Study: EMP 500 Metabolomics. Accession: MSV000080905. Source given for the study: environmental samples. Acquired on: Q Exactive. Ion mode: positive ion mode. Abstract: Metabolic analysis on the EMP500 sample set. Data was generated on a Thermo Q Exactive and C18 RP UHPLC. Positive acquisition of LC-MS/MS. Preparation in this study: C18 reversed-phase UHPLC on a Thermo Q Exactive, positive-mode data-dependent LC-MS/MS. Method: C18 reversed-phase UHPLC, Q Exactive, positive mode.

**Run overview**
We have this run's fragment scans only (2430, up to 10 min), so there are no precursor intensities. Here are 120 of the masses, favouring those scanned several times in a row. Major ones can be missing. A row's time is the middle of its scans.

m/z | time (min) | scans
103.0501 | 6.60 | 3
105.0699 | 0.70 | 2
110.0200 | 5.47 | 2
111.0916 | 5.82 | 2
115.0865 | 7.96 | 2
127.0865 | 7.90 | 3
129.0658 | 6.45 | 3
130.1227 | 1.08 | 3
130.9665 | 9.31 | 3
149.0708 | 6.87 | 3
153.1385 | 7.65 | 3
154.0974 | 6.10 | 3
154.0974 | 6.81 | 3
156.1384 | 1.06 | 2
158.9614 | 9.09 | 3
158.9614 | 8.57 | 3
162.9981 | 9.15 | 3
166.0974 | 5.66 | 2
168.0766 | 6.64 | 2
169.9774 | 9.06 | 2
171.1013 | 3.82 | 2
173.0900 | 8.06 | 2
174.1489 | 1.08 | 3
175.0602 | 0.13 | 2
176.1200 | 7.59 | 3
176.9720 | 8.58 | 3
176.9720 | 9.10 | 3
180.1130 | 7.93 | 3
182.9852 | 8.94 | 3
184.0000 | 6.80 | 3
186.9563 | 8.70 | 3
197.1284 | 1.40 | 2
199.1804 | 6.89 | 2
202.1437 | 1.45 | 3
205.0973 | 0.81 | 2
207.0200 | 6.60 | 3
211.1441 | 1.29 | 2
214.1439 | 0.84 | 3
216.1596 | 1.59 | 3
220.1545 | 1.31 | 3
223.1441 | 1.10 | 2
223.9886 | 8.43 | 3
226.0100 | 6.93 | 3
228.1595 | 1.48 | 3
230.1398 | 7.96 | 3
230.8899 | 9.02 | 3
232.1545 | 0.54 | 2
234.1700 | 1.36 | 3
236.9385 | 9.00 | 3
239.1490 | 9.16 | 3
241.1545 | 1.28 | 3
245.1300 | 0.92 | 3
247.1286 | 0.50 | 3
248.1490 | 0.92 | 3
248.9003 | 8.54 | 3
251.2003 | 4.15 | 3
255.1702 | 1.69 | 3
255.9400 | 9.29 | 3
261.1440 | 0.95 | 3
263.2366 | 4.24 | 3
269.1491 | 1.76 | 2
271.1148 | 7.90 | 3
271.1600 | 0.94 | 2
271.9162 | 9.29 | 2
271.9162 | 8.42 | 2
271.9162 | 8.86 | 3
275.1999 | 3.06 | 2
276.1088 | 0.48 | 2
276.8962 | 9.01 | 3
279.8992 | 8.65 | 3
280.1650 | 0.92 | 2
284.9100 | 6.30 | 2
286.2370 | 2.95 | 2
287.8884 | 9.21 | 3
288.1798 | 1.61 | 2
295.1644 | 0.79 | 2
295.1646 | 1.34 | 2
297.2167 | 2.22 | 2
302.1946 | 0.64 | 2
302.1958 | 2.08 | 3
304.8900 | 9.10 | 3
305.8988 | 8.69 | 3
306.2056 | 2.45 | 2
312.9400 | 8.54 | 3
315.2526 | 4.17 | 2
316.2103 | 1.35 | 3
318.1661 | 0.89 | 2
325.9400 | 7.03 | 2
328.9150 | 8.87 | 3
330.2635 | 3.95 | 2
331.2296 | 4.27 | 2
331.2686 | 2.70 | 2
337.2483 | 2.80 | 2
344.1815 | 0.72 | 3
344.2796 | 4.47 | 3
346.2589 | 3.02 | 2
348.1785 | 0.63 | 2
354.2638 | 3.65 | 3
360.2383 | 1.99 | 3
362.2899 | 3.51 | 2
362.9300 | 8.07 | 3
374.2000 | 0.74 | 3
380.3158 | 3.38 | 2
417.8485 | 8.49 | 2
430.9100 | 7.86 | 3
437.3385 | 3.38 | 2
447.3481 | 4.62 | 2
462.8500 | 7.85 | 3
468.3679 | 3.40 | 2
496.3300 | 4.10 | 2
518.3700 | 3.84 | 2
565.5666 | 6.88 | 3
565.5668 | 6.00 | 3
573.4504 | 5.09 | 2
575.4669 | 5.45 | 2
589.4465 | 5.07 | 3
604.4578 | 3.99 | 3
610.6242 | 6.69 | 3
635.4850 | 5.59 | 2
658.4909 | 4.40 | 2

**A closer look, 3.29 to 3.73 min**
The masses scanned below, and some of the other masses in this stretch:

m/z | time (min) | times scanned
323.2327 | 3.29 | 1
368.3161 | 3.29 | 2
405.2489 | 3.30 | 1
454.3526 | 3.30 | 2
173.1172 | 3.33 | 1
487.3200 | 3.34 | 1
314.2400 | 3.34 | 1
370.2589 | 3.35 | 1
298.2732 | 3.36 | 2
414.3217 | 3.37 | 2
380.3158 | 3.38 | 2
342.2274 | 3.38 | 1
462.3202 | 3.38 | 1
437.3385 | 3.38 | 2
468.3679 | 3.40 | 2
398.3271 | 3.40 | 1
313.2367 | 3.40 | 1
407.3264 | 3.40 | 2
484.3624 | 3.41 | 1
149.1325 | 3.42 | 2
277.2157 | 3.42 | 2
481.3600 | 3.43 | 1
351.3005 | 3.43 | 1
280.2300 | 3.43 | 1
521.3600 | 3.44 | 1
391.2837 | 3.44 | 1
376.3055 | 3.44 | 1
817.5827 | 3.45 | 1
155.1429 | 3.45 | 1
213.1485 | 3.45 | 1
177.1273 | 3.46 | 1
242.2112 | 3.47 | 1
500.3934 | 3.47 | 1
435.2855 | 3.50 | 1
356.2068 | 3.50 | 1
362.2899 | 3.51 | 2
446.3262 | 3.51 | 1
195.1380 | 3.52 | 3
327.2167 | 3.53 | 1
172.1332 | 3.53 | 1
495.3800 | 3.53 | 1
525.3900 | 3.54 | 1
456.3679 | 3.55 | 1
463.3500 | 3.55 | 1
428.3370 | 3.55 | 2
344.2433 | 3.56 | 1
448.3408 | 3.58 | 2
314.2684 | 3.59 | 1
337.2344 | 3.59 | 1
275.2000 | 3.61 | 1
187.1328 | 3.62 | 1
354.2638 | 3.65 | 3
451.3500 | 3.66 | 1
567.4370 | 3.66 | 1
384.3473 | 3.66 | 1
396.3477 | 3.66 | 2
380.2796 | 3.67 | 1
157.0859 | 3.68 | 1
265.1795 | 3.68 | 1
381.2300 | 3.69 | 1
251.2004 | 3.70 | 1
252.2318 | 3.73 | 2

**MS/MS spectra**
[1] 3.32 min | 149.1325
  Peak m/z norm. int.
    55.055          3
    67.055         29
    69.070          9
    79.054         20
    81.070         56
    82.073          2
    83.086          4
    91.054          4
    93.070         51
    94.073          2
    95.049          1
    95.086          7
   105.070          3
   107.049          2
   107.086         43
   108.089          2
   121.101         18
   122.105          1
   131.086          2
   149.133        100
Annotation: Composition C11H17+; not identified further.
Annotated peaks: 149.133 = C11H17+ precursor; 107.086 = C8H11+ loss of C3H6; 105.070 = C8H9+ loss of C3H8; 95.086 = C7H11+ loss of C4H6; 93.070 = C7H9+ loss of C4H8; 91.054 = C7H7+ loss of C4H10; 83.086 = C6H11+ loss of C5H6; 81.070 = C6H9+ loss of C5H8; 79.054 = C6H7+ loss of C5H10; 69.070 = C5H9+ loss of C6H8; 67.055 = C5H7+ loss of C6H10; 55.055 = C4H7+ loss of C7H10

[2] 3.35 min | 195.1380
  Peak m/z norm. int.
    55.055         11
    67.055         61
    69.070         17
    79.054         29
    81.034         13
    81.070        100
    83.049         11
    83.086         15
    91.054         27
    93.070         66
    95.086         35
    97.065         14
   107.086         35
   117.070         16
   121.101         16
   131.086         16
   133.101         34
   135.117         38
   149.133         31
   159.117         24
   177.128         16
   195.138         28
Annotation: Composition C12H19O2+; not identified further.
Annotated peaks: 195.138 = C12H19O2+ precursor; 177.128 = C12H17O+ loss of H2O; 159.117 = C12H15+ loss of 2 H2O; 149.133 = C11H17+ loss of CH2O2; 135.117 = C10H15+ loss of C2H4O2; 133.101 = C10H13+ loss of C2H6O2; 131.086 = C10H11+; 117.070 = C9H9+; 107.086 = C8H11+ loss of C4H8O2; 97.065 = C6H9O+ loss of C6H10O; 95.086 = C7H11+; 93.070 = C7H9+; 91.054 = C7H7+; 83.086 = C6H11+; 83.049 = C5H7O+; 81.070 = C6H9+; 81.034 = C5H5O+; 79.054 = C6H7+; 69.070 = C5H9+; 67.055 = C5H7+; 55.055 = C4H7+

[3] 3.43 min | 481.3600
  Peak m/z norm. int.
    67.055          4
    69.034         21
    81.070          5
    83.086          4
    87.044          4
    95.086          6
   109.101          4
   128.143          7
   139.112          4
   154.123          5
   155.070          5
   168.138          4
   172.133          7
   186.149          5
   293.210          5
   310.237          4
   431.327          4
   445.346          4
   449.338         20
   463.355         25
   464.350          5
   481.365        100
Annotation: Fragments with one fitting formula: 128.143 C8H18N+, 109.101 C8H13+, 95.086 C7H11+, 87.044 C4H7O2+, 83.086 C6H11+, 81.070 C6H9+, 69.034 C4H5O+, 67.055 C5H7+. No confident formula. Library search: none.

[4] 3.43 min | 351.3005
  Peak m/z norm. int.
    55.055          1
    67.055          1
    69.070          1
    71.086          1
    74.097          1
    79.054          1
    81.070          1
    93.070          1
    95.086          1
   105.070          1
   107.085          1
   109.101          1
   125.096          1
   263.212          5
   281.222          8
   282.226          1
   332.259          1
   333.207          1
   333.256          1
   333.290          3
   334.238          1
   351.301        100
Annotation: Tentative composition C21H39N2O2+.
Annotated peaks: 351.301 = C21H39N2O2+ precursor; 333.290 = C21H37N2O+ loss of H2O; 281.222 = C16H29N2O2+ loss of C5H10; 263.212 = C16H27N2O+ loss of C5H12O; 125.096 = C8H13O+; 109.101 = C8H13+; 107.085 = C8H11+; 105.070 = C8H9+; 95.086 = C7H11+; 93.070 = C7H9+; 81.070 = C6H9+; 79.054 = C6H7+; 74.097 = C4H12N+; 71.086 = C5H11+; 69.070 = C5H9+; 67.055 = C5H7+; 55.055 = C4H7+

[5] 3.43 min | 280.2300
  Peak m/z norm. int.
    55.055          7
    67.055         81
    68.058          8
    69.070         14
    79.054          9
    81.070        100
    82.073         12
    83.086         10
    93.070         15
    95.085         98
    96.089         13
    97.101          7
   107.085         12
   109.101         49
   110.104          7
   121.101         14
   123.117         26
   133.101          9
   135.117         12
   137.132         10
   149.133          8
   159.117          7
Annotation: Fragments with one fitting formula: 79.054 C6H7+, 69.070 C5H9+, 67.055 C5H7+, 55.055 C4H7+. No confident formula. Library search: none.

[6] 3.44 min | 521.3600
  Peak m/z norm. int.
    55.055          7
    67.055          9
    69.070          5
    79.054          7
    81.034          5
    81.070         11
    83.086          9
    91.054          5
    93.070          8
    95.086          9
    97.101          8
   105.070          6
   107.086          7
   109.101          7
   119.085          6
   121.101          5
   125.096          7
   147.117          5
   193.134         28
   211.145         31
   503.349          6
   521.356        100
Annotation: Mass differences fit H2O to 503.349. Fragments with one fitting formula: 147.117 C11H15+, 125.096 C8H13O+, 119.085 C9H11+, 109.101 C8H13+, 107.086 C8H11+, 105.070 C8H9+, 97.101 C7H13+, 95.086 C7H11+, 93.070 C7H9+, 91.054 C7H7+, 83.086 C6H11+, 81.070 C6H9+, 81.034 C5H5O+, 79.054 C6H7+, 69.070 C5H9+, 67.055 C5H7+, 55.055 C4H7+. Formula candidates: C26H53N2O6S+, score 0.26; C29H49N2O6+, score 0.16. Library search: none.

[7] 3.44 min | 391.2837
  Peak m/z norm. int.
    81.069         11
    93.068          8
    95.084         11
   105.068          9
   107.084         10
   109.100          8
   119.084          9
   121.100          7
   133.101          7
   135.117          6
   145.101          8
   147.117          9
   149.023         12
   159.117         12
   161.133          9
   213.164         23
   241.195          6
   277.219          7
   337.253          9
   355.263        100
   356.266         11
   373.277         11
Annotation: C24H39O4+; most likely C24H40O5 as [M+H-H2O]+. No structure assigned. Likely class: Steroids and steroid derivatives.
Possible structures (probability): 3alpha,12alpha-Dihydroxy-5beta-chol-8-en-24-oic Acid, CC(CCC(=O)O)C1CCC2C3=C(CC(O)C21C)C1(C)CCC(O)CC1CC3 as [M+H]+: 0.16; cholic acid, CC(CCC(=O)O)C1CCC2C3C(O)CC4CC(O)CCC4(C)C3CC(O)C12C as [M+H-H2O]+: 0.10; avicholic acid, CC(CCC(=O)O)C1C(O)CC2C3C(O)CC4CC(O)CCC4(C)C3CCC21C as [M+H-H2O]+: 0.03; something else: 0.71
Annotated peaks: 355.263 = C24H35O2+ loss of 2 H2O; 337.253 = C24H33O+ loss of 3 H2O; 241.195 = C18H25+; 213.164 = C16H21+; 161.133 = C12H17+; 159.117 = C12H15+; 149.023 = C8H5O3+; 147.117 = C11H15+; 145.101 = C11H13+; 135.117 = C10H15+; 133.101 = C10H13+

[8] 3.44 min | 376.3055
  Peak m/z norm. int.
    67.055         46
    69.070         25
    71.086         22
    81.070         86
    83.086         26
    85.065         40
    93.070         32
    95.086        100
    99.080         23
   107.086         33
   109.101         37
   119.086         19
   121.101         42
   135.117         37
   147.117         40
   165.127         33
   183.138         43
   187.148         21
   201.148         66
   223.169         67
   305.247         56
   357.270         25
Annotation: C20H42NO5+; most likely C20H38O5 as [M+NH4]+. No structure assigned.
Annotated peaks: 305.247 = C20H33O2+; 201.148 = C11H21O3+; 187.148 = C14H19+; 183.138 = C11H19O2+; 165.127 = C11H17O+; 147.117 = C11H15+; 135.117 = C10H15+; 119.086 = C9H11+; 109.101 = C8H13+; 107.086 = C8H11+; 99.080 = C6H11O+; 95.086 = C7H11+; 93.070 = C7H9+; 85.065 = C5H9O+; 83.086 = C6H11+; 81.070 = C6H9+; 71.086 = C5H11+; 69.070 = C5H9+; 67.055 = C5H7+

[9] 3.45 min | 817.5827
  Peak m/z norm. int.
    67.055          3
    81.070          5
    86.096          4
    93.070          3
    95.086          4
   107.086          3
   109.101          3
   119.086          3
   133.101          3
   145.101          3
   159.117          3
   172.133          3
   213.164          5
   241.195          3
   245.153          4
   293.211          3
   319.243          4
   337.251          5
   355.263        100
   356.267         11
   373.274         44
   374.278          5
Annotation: Composition C48H81O10+; not identified further. Likely class: Steroids and steroid derivatives.
Annotated peaks: 373.274 = C24H37O3+; 355.263 = C24H35O2+; 337.251 = C24H33O+; 245.153 = C16H21O2+; 213.164 = C16H21+; 95.086 = C7H11+; 81.070 = C6H9+

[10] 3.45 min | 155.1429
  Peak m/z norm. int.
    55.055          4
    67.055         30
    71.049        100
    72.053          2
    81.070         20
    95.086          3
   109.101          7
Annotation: Composition C10H19O+; not identified further.
Annotated peaks: 109.101 = C8H13+ loss of C2H6O; 81.070 = C6H9+ loss of C4H10O; 71.049 = C4H7O+ loss of C6H12; 67.055 = C5H7+ loss of C5H12O

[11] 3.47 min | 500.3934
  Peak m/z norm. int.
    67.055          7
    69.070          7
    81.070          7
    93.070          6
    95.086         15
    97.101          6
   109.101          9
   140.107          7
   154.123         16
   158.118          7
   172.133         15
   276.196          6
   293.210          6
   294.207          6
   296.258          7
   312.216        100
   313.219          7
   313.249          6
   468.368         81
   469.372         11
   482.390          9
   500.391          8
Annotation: Tentative composition C28H54NO6+.
Annotated peaks: 500.391 = C28H54NO6+ precursor; 468.368 = C27H50NO5+ loss of CH4O; 312.216 = C17H30NO4+; 296.258 = C18H34NO2+; 172.133 = C9H18NO2+; 158.118 = C8H16NO2+; 154.123 = C9H16NO+; 140.107 = C8H14NO+; 109.101 = C8H13+; 97.101 = C7H13+; 95.086 = C7H11+; 93.070 = C7H9+; 81.070 = C6H9+; 69.070 = C5H9+; 67.055 = C5H7+

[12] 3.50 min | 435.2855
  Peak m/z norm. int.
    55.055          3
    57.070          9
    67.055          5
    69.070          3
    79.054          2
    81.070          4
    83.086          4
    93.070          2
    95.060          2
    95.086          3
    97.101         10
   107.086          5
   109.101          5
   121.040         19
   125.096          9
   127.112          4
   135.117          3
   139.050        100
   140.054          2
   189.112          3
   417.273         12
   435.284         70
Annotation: C24H39N2O5+; most likely C24H38N2O5 as [M+H]+. No structure assigned.
Annotated peaks: 435.284 = C24H39N2O5+ precursor; 417.273 = C24H37N2O4+ loss of H2O; 139.050 = C6H7N2O2+; 125.096 = C8H13O+; 121.040 = C6H5N2O+; 109.101 = C8H13+; 107.086 = C8H11+; 97.101 = C7H13+; 83.086 = C6H11+; 81.070 = C6H9+; 67.055 = C5H7+; 57.070 = C4H9+

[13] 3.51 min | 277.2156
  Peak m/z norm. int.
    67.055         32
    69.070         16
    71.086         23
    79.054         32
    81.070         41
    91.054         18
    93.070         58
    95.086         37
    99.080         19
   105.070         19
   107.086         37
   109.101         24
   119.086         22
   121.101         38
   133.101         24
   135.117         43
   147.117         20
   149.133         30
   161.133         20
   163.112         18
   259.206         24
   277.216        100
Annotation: Composition C18H29O2+; not identified further.
Annotated peaks: 277.216 = C18H29O2+ precursor; 259.206 = C18H27O+ loss of H2O; 163.112 = C11H15O+; 161.133 = C12H17+; 149.133 = C11H17+; 147.117 = C11H15+; 135.117 = C10H15+; 133.101 = C10H13+; 119.086 = C9H11+; 109.101 = C8H13+; 107.086 = C8H11+; 105.070 = C8H9+; 99.080 = C6H11O+; 95.086 = C7H11+; 93.070 = C7H9+; 91.054 = C7H7+; 81.070 = C6H9+; 79.054 = C6H7+; 71.086 = C5H11+; 69.070 = C5H9+; 67.055 = C5H7+

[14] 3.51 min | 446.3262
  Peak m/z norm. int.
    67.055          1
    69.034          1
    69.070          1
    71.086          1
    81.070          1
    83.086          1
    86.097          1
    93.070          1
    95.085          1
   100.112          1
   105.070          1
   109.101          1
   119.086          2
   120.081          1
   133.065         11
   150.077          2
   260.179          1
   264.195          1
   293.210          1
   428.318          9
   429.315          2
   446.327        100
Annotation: Tentative composition C27H44NO4+.
Annotated peaks: 446.327 = C27H44NO4+ precursor; 428.318 = C27H42NO3+ loss of H2O; 293.210 = C18H29O3+; 264.195 = C16H26NO2+; 260.179 = C17H24O2+•; 133.065 = C9H9O+; 120.081 = C8H10N+; 119.086 = C9H11+; 109.101 = C8H13+; 105.070 = C8H9+; 100.112 = C6H14N+; 95.085 = C7H11+; 93.070 = C7H9+; 86.097 = C5H12N+; 83.086 = C6H11+; 81.070 = C6H9+; 71.086 = C5H11+; 69.070 = C5H9+; 69.034 = C4H5O+; 67.055 = C5H7+

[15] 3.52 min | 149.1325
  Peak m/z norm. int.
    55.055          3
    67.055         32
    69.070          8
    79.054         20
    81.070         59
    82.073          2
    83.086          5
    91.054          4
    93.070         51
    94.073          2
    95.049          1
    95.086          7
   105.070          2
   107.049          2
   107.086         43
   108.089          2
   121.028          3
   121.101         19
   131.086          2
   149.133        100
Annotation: Composition C11H17+; not identified further.
Annotated peaks: 149.133 = C11H17+ precursor; 107.086 = C8H11+ loss of C3H6; 95.086 = C7H11+ loss of C4H6; 93.070 = C7H9+ loss of C4H8; 91.054 = C7H7+ loss of C4H10; 83.086 = C6H11+ loss of C5H6; 81.070 = C6H9+ loss of C5H8; 79.054 = C6H7+ loss of C5H10; 69.070 = C5H9+ loss of C6H8; 67.055 = C5H7+ loss of C6H10; 55.055 = C4H7+ loss of C7H10

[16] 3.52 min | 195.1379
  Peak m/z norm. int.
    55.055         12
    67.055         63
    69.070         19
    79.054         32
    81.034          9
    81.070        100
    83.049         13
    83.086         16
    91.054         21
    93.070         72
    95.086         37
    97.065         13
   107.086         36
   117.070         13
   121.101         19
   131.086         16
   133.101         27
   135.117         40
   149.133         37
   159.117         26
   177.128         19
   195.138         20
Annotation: Composition C12H19O2+; not identified further.
Annotated peaks: 195.138 = C12H19O2+ precursor; 177.128 = C12H17O+ loss of H2O; 159.117 = C12H15+ loss of 2 H2O; 149.133 = C11H17+ loss of CH2O2; 135.117 = C10H15+ loss of C2H4O2; 133.101 = C10H13+ loss of C2H6O2; 131.086 = C10H11+; 117.070 = C9H9+; 107.086 = C8H11+ loss of C4H8O2; 97.065 = C6H9O+ loss of C6H10O; 95.086 = C7H11+; 93.070 = C7H9+; 91.054 = C7H7+; 83.086 = C6H11+; 83.049 = C5H7O+; 81.070 = C6H9+; 81.034 = C5H5O+; 79.054 = C6H7+; 69.070 = C5H9+; 67.055 = C5H7+; 55.055 = C4H7+

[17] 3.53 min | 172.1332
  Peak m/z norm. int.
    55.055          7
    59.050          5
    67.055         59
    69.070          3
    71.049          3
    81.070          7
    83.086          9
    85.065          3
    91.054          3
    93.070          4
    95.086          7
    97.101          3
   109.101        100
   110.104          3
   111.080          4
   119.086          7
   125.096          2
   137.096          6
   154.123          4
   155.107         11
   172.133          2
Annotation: Composition C9H18NO2+; not identified further.
Annotated peaks: 172.133 = C9H18NO2+ precursor; 155.107 = C9H15O2+ loss of NH3; 137.096 = C9H13O+ loss of H2O + NH3; 119.086 = C9H11+ loss of 2 H2O + NH3; 111.080 = C7H11O+ loss of C2H7NO; 109.101 = C8H13+ loss of CH5NO2; 95.086 = C7H11+ loss of C2H7NO2; 83.086 = C6H11+ loss of C3H7NO2; 81.070 = C6H9+ loss of C3H9NO2; 67.055 = C5H7+; 59.050 = C3H7O+; 55.055 = C4H7+

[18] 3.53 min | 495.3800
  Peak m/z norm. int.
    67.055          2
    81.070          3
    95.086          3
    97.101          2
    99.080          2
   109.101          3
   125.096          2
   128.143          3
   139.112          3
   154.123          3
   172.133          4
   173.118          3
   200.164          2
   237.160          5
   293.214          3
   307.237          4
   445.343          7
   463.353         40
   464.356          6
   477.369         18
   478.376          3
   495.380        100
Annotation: Tentative composition C28H51N2O5+.
Annotated peaks: 495.380 = C28H51N2O5+ precursor; 477.369 = C28H49N2O4+ loss of H2O; 463.353 = C27H47N2O4+ loss of CH4O; 445.343 = C27H45N2O3+; 307.237 = C18H31N2O2+; 237.160 = C13H21N2O2+; 200.164 = C11H22NO2+; 173.118 = C9H17O3+; 172.133 = C9H18NO2+; 154.123 = C9H16NO+; 139.112 = C9H15O+; 128.143 = C8H18N+; 125.096 = C8H13O+; 109.101 = C8H13+; 99.080 = C6H11O+; 97.101 = C7H13+; 95.086 = C7H11+; 81.070 = C6H9+; 67.055 = C5H7+

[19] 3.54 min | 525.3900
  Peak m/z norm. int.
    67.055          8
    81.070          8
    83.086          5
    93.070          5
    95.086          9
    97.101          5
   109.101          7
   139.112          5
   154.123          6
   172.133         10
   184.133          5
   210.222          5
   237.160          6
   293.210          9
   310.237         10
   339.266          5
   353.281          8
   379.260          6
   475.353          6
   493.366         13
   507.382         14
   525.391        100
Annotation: Tentative composition C29H53N2O6+.
Annotated peaks: 525.391 = C29H53N2O6+ precursor; 507.382 = C29H51N2O5+ loss of H2O; 493.366 = C28H49N2O5+ loss of CH4O; 475.353 = C28H47N2O4+; 379.260 = C21H35N2O4+; 353.281 = C20H37N2O3+; 339.266 = C19H35N2O3+; 310.237 = C18H32NO3+; 293.210 = C18H29O3+; 237.160 = C13H21N2O2+; 210.222 = C14H28N+; 184.133 = C10H18NO2+; 172.133 = C9H18NO2+; 154.123 = C9H16NO+; 139.112 = C9H15O+; 109.101 = C8H13+; 97.101 = C7H13+; 95.086 = C7H11+; 93.070 = C7H9+; 83.086 = C6H11+; 81.070 = C6H9+; 67.055 = C5H7+

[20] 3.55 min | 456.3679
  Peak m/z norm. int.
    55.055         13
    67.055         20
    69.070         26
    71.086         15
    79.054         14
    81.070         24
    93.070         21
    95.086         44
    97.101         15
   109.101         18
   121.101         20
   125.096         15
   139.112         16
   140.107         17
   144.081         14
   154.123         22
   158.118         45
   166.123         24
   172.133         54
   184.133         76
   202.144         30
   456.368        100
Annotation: Tentative composition C26H50NO5+.
Annotated peaks: 456.368 = C26H50NO5+ precursor; 202.144 = C10H20NO3+; 184.133 = C10H18NO2+; 172.133 = C9H18NO2+; 166.123 = C10H16NO+; 158.118 = C8H16NO2+; 154.123 = C9H16NO+; 144.081 = C10H10N+; 140.107 = C8H14NO+; 139.112 = C9H15O+; 125.096 = C8H13O+; 109.101 = C8H13+; 97.101 = C7H13+; 95.086 = C7H11+; 93.070 = C7H9+; 81.070 = C6H9+; 79.054 = C6H7+; 71.086 = C5H11+; 69.070 = C5H9+; 67.055 = C5H7+; 55.055 = C4H7+

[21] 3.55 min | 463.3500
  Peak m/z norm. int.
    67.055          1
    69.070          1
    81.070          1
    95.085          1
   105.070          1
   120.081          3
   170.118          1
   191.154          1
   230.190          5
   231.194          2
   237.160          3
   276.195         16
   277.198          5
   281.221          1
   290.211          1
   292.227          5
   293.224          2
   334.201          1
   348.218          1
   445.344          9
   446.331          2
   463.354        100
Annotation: Tentative composition C27H47N2O4+. This scan alone may not settle the call.
Annotated peaks: 463.354 = C27H47N2O4+ precursor; 445.344 = C27H45N2O3+ loss of H2O; 348.218 = C20H30NO4+; 334.201 = C19H28NO4+; 293.224 = C17H29N2O2+; 292.227 = C18H30NO2+; 290.211 = C18H28NO2+; 281.221 = C16H29N2O2+; 276.195 = C17H26NO2+; 237.160 = C13H21N2O2+; 230.190 = C16H24N+; 191.154 = C12H19N2+; 170.118 = C9H16NO2+; 120.081 = C8H10N+; 105.070 = C8H9+; 95.085 = C7H11+; 81.070 = C6H9+; 69.070 = C5H9+; 67.055 = C5H7+

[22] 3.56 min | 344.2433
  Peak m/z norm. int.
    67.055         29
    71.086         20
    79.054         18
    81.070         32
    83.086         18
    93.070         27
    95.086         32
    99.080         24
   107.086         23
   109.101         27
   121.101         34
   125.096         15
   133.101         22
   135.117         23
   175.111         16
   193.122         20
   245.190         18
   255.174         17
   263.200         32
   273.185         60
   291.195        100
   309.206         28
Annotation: C18H34NO5+; most likely C18H30O5 as [M+NH4]+. No structure assigned.
Annotated peaks: 309.206 = C18H29O4+ loss of H2O + NH3; 291.195 = C18H27O3+ loss of 2 H2O + NH3; 273.185 = C18H25O2+; 263.200 = C17H27O2+; 255.174 = C18H23O+; 245.190 = C17H25O+; 175.111 = C12H15O+; 135.117 = C10H15+; 133.101 = C10H13+; 125.096 = C8H13O+; 109.101 = C8H13+; 107.086 = C8H11+; 99.080 = C6H11O+; 95.086 = C7H11+; 93.070 = C7H9+; 83.086 = C6H11+; 81.070 = C6H9+; 79.054 = C6H7+; 71.086 = C5H11+; 67.055 = C5H7+

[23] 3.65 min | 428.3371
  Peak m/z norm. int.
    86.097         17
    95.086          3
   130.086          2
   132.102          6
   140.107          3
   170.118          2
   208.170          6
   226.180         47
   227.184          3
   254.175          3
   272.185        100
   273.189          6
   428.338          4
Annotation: C24H46NO5+; most likely C24H45NO5 as [M+H]+. No structure assigned.
Annotated peaks: 428.338 = C24H46NO5+ precursor; 272.185 = C14H26NO4+; 226.180 = C13H24NO2+; 208.170 = C13H22NO+; 132.102 = C6H14NO2+; 86.097 = C5H12N+

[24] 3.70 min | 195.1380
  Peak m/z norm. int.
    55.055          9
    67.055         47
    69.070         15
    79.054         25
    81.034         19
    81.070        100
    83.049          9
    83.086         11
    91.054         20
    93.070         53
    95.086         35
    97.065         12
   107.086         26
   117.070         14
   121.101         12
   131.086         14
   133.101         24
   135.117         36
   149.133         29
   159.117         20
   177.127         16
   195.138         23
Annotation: Composition C12H19O2+; not identified further.
Annotated peaks: 195.138 = C12H19O2+ precursor; 177.127 = C12H17O+ loss of H2O; 159.117 = C12H15+ loss of 2 H2O; 149.133 = C11H17+ loss of CH2O2; 135.117 = C10H15+ loss of C2H4O2; 133.101 = C10H13+ loss of C2H6O2; 131.086 = C10H11+; 117.070 = C9H9+; 107.086 = C8H11+ loss of C4H8O2; 97.065 = C6H9O+ loss of C6H10O; 95.086 = C7H11+; 93.070 = C7H9+; 91.054 = C7H7+; 83.086 = C6H11+; 83.049 = C5H7O+; 81.070 = C6H9+; 81.034 = C5H5O+; 79.054 = C6H7+; 69.070 = C5H9+; 67.055 = C5H7+; 55.055 = C4H7+

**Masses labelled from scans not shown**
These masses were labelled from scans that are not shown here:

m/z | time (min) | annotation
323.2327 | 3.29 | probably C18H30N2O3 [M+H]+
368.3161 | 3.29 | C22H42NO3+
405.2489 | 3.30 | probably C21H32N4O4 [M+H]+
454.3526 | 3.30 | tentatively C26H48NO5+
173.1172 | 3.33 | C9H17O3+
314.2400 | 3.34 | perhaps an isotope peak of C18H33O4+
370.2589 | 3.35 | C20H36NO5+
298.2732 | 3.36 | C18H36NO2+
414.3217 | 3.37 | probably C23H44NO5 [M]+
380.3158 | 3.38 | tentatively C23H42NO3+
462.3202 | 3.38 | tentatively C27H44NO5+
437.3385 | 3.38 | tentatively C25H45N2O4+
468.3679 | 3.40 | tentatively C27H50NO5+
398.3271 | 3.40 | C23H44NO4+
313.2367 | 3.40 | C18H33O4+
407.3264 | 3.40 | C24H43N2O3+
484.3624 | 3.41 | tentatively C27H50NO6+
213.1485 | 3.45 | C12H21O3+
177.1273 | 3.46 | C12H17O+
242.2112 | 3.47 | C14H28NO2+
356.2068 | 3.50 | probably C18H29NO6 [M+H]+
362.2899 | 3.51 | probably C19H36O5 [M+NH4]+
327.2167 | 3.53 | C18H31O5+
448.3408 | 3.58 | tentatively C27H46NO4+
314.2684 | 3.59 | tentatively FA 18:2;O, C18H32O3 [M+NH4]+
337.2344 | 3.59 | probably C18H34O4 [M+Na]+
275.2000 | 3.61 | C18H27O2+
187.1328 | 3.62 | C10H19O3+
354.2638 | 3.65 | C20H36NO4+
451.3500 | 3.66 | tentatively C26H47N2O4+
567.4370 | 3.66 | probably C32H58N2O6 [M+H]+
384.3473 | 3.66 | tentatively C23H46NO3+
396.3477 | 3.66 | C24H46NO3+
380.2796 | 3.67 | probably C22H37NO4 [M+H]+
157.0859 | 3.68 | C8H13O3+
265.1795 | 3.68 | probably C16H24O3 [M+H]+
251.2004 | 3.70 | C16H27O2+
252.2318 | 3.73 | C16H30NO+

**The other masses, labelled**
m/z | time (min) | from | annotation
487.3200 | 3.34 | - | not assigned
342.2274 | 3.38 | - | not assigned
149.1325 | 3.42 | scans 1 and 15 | C11H17+
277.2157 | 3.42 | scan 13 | C18H29O2+
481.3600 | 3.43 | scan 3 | not assigned
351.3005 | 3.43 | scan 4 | tentatively C21H39N2O2+
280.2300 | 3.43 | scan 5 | not assigned
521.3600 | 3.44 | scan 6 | not assigned
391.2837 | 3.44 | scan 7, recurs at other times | probably C24H40O5 [M+H-H2O]+ (perhaps background, or a peak's tail)
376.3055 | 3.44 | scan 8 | probably C20H38O5 [M+NH4]+
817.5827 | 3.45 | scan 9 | C48H81O10+
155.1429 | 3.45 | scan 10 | C10H19O+
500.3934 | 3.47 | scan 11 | tentatively C28H54NO6+
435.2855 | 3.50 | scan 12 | probably C24H38N2O5 [M+H]+
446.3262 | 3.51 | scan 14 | tentatively C27H44NO4+
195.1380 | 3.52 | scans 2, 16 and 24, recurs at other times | C12H19O2+ (perhaps background, or a peak's tail)
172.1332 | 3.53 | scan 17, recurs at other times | C9H18NO2+ (perhaps background, or a peak's tail)
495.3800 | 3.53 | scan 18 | tentatively C28H51N2O5+
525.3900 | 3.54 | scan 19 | tentatively C29H53N2O6+
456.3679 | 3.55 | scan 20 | tentatively C26H50NO5+
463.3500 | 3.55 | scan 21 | tentatively C27H47N2O4+
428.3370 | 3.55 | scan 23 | probably C24H45NO5 [M+H]+
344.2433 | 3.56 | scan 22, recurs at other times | probably C18H30O5 [M+NH4]+ (perhaps background, or a peak's tail)
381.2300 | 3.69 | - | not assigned